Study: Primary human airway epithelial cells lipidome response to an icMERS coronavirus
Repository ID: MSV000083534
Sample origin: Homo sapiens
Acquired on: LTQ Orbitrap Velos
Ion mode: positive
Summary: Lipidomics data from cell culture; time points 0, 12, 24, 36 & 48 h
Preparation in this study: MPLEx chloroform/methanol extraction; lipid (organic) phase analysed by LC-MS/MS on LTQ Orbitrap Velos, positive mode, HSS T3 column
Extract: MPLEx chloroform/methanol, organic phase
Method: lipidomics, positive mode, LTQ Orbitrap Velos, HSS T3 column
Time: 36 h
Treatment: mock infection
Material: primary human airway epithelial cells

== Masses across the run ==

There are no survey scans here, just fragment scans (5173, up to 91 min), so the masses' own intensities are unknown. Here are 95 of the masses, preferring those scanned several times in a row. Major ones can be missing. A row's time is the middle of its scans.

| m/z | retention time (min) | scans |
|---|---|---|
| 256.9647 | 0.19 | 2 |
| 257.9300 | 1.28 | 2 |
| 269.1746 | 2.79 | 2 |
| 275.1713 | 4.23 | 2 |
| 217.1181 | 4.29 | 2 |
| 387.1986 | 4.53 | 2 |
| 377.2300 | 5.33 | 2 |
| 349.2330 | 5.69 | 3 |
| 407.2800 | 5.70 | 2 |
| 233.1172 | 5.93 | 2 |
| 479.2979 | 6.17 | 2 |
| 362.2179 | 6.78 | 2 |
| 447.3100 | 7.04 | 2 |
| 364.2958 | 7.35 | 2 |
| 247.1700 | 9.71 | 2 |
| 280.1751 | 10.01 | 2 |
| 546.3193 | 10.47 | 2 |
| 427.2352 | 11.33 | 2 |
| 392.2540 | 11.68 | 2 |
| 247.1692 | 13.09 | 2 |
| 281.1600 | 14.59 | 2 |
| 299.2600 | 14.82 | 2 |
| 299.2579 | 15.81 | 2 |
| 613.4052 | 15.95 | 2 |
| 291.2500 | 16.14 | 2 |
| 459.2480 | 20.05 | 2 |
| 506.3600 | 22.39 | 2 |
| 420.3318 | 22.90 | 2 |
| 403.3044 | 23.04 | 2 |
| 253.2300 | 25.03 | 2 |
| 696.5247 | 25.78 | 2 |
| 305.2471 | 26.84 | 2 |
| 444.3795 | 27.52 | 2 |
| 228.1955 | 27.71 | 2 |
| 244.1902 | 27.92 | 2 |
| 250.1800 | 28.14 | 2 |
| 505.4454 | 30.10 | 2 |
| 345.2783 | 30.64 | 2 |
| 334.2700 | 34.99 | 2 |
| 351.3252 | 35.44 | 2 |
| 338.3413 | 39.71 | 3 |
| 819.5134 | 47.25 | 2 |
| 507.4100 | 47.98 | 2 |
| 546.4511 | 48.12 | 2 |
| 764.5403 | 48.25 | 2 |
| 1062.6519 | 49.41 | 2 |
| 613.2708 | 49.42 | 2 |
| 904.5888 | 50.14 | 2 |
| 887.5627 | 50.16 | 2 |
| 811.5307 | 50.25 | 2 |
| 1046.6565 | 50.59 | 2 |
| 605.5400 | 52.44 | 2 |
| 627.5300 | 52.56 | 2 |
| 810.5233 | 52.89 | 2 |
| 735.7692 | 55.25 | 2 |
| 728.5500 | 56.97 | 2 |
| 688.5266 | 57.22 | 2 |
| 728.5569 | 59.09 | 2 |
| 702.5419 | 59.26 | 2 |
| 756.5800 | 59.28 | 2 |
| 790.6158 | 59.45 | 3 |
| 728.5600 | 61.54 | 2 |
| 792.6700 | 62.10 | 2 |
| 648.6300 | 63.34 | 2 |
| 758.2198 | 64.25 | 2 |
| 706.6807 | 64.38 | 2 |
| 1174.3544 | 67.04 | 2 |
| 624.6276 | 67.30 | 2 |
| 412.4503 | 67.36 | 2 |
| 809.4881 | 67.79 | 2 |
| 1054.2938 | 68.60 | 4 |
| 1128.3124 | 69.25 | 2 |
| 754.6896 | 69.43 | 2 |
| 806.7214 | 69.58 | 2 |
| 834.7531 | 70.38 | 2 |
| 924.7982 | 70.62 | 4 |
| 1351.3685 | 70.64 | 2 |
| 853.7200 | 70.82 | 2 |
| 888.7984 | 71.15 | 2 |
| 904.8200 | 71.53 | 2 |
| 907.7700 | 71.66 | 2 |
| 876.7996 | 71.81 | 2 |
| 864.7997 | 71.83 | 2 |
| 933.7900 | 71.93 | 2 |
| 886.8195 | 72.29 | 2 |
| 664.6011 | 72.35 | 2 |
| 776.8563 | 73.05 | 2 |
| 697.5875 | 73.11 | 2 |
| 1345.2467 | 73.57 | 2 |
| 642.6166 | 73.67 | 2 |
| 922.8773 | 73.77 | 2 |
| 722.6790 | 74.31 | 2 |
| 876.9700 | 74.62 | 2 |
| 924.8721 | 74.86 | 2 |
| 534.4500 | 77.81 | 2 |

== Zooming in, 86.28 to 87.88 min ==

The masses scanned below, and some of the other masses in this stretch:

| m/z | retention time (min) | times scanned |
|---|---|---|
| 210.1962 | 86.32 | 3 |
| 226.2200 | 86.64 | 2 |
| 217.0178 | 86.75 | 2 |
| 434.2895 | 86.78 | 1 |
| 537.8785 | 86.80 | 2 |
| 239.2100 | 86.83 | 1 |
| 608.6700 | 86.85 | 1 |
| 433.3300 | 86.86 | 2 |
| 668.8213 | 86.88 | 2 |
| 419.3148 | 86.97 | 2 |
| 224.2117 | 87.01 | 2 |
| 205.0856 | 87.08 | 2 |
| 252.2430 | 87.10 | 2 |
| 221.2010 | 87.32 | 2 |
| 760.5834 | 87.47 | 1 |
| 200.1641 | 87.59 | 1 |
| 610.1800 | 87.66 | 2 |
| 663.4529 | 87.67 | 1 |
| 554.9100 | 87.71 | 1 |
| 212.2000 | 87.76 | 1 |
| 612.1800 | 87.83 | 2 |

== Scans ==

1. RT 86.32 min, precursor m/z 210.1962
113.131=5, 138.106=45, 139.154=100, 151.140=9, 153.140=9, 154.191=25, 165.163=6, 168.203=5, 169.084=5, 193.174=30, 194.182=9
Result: The ion is C12H24N3+. A better scan would help confirm this. Much of the strong signal is not assigned to this ion.

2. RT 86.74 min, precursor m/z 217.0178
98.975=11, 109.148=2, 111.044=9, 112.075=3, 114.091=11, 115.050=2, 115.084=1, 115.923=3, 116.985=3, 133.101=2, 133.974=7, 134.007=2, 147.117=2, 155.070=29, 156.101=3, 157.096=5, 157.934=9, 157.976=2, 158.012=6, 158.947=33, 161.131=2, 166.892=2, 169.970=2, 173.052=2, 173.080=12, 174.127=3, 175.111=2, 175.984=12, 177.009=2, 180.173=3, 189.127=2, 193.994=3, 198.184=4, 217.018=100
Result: By mass alone: 111.044 C6H7O2+.

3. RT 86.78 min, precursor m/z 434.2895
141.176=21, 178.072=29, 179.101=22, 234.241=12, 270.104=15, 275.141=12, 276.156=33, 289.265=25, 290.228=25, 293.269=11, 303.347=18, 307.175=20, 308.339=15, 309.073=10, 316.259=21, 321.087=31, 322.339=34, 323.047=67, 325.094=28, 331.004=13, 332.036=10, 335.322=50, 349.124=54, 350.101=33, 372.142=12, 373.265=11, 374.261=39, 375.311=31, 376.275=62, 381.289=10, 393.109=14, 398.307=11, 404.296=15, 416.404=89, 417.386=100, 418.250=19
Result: Ion formula probably C25H40NO5+. Much of the strong signal is not assigned to this ion.

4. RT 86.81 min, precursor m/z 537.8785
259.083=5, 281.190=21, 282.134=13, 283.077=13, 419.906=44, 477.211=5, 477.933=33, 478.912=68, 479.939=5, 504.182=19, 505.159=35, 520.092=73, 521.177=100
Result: Likely inorganic or metal-containing ion. A better scan would help confirm this. (p = 0.78)

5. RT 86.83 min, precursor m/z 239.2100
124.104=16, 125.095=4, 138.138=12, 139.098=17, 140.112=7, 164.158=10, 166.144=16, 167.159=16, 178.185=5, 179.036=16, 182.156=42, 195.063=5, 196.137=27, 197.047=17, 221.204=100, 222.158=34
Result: Ion formula probably C14H27N2O+. A better scan would help confirm this. Much of the strong signal is not assigned to this ion.

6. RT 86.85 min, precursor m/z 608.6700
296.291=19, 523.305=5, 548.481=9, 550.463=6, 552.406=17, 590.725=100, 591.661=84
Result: Likely inorganic or metal-containing ion. (p = 0.80)

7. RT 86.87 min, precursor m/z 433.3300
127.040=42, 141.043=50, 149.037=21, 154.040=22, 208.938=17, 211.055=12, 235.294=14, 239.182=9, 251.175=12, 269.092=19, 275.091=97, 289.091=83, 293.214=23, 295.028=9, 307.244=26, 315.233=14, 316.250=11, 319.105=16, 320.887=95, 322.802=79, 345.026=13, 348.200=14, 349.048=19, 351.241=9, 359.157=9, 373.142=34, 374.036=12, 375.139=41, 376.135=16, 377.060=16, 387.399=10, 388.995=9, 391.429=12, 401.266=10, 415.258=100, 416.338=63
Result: Ion formula probably C27H45O4+. Much of the strong signal is not assigned to this ion.

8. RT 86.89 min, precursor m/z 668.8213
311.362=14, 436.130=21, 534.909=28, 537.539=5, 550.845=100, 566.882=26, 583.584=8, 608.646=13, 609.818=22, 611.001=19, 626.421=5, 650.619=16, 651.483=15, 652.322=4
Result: Likely inorganic or metal-containing ion. A better scan would help confirm this. (p = 0.78)

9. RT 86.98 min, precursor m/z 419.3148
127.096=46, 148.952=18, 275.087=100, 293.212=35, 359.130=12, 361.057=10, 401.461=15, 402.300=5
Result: Ion formula probably C26H43O4+. A better scan would help confirm this. Much of the strong signal is not assigned to this ion.

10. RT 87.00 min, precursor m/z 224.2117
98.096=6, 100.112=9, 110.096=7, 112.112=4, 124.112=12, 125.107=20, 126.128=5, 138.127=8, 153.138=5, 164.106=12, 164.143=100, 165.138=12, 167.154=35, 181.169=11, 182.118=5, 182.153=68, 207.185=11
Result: C13H26N3+; most likely C13H25N3 as [M+H]+. No structure assigned. (p = 0.87).
Possible structures for C13H25N3 [M+H]+ (probability):
0.11 CC(C)C1N2CC3(C)CN1CC(C)(C2)C3N
0.89 something else
Fragment ions:
m/z 207.185 C13H23N2+ (loss of NH3)
m/z 181.169 C11H21N2+ (loss of C2H5N)
m/z 167.154 C10H19N2+ (loss of C3H7N)
m/z 165.138 C10H17N2+ (loss of C3H9N)
m/z 164.143 C11H18N+ (loss of C2H8N2)
m/z 153.138 C9H17N2+ (loss of C4H9N)
m/z 138.127 C9H16N+ (loss of C4H10N2)
m/z 126.128 C8H16N+ (loss of C5H10N2)
m/z 125.107 C7H13N2+ (loss of C6H13N)
m/z 124.112 C8H14N+ (loss of C5H12N2)
m/z 112.112 C7H14N+ (loss of C6H12N2)
m/z 110.096 C7H12N+ (loss of C6H14N2)
m/z 100.112 C6H14N+ (loss of C7H12N2)
m/z 98.096 C6H12N+ (loss of C7H14N2)

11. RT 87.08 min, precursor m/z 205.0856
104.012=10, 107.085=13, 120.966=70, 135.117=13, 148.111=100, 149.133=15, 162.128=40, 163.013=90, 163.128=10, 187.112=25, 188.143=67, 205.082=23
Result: By mass alone: 107.085 C8H11+.

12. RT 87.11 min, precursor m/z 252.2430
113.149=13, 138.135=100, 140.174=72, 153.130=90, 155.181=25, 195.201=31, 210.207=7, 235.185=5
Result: The ion is C15H30N3+. A better scan would help confirm this. Much of the strong signal is not assigned to this ion.

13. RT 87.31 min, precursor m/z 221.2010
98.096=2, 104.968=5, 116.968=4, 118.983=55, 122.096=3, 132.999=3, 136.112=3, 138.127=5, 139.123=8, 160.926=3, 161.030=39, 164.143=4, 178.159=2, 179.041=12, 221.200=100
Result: Ion formula probably C14H25N2+. Another ion of the same compound would help confirm this.

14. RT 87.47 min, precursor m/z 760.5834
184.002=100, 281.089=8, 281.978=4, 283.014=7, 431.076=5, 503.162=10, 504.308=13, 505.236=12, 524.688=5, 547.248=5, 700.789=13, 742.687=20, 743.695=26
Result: Ion formula probably C42H83NO8P+.

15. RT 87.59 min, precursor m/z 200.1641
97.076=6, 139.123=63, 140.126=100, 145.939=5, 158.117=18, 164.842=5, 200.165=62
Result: Ion formula probably C11H22NO2+. A better scan would help confirm this.

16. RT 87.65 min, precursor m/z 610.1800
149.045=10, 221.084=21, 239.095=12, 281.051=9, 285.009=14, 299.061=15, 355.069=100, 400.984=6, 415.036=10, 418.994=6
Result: Likely siloxane background ion. (p = 0.95)

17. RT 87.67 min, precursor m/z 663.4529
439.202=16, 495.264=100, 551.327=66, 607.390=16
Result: Likely Tris(2,4-di-tert-butylphenyl)phosphate, CC(C)(C)c1ccc(OP(=O)(Oc2ccc(C(C)(C)C)cc2C(C)(C)C)Oc2ccc(C(C)(C)C)cc2C(C)(C)C)c(C(C)(C)C)c1 (C42H63O4P, [M+H]+). (p = 0.80). Class: Organic phosphoric acids and derivatives.
Possible structures for C42H63O4P [M+H]+ (probability):
0.80 Tris(2,4-di-tert-butylphenyl)phosphate, CC(C)(C)c1ccc(OP(=O)(Oc2ccc(C(C)(C)C)cc2C(C)(C)C)Oc2ccc(C(C)(C)C)cc2C(C)(C)C)c(C(C)(C)C)c1
0.04 tris(3,5-ditert-butylphenyl) phosphate, CC(C)(C)c1cc(OP(=O)(Oc2cc(C(C)(C)C)cc(C(C)(C)C)c2)Oc2cc(C(C)(C)C)cc(C(C)(C)C)c2)cc(C(C)(C)C)c1
0.16 something else
Fragment ions:
m/z 607.390 C38H56O4P+ (loss of C4H8)
m/z 551.327 C34H48O4P+ (loss of C8H16)
m/z 495.264 C30H40O4P+ (loss of C12H24)
m/z 439.202 C26H32O4P+

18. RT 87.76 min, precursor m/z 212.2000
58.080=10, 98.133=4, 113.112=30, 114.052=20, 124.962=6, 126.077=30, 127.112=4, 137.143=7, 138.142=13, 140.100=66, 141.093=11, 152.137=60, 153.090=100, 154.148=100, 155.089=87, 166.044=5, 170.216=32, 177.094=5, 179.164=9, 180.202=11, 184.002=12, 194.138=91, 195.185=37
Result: Ion formula probably C13H26NO+. Much of the strong signal is not assigned to this ion.

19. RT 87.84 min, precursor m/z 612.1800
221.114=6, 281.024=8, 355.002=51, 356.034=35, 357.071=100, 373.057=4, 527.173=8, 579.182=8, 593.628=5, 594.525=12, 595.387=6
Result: Likely siloxane background ion. A better scan would help confirm this. (p = 0.93)

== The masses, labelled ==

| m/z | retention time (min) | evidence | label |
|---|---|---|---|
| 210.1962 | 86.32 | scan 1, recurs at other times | probably C12H24N3+ (the spectrum may be mixed) (perhaps background, or a peak's tail) |
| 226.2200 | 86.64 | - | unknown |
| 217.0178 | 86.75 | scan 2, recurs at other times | unknown (perhaps background, or a peak's tail) |
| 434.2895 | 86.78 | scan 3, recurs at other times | tentatively C25H40NO5+ (the spectrum may be mixed) (perhaps background, or a peak's tail) |
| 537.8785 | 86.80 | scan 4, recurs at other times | probably an inorganic or metal-containing ion (perhaps background, or a peak's tail) |
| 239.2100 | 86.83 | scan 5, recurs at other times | tentatively C14H27N2O+ (the spectrum may be mixed) (perhaps background, or a peak's tail) |
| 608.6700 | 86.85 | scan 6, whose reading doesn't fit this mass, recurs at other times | unknown (perhaps background, or a peak's tail) |
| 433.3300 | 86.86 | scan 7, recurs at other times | tentatively C27H45O4+ (the spectrum may be mixed) (perhaps background, or a peak's tail) |
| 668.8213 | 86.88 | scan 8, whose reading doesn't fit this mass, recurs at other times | unknown (perhaps background, or a peak's tail) |
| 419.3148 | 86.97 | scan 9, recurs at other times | tentatively C26H43O4+ (the spectrum may be mixed) (perhaps background, or a peak's tail) |
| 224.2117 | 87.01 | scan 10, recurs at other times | probably C13H25N3 [M+H]+ (perhaps background, or a peak's tail) |
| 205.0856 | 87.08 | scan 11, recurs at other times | unknown (perhaps background, or a peak's tail) |
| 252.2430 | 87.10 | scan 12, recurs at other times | probably C15H30N3+ (the spectrum may be mixed) (perhaps background, or a peak's tail) |
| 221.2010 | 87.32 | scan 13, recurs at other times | tentatively C14H25N2+ (perhaps background, or a peak's tail) |
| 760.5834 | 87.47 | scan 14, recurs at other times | tentatively C42H83NO8P+ (perhaps background, or a peak's tail) |
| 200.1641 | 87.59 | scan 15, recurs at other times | tentatively C11H22NO2+ (perhaps background, or a peak's tail) |
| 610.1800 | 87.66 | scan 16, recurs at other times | probably a siloxane background ion (perhaps background, or a peak's tail) |
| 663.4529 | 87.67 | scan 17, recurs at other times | likely Tris(2,4-di-tert-butylphenyl)phosphate, C42H63O4P [M+H]+, usually a lab contaminant (perhaps background, or a peak's tail) |
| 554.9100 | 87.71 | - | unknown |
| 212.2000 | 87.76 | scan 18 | tentatively C13H26NO+ (the spectrum may be mixed) |
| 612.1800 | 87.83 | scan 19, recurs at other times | probably a siloxane background ion (perhaps background, or a peak's tail) |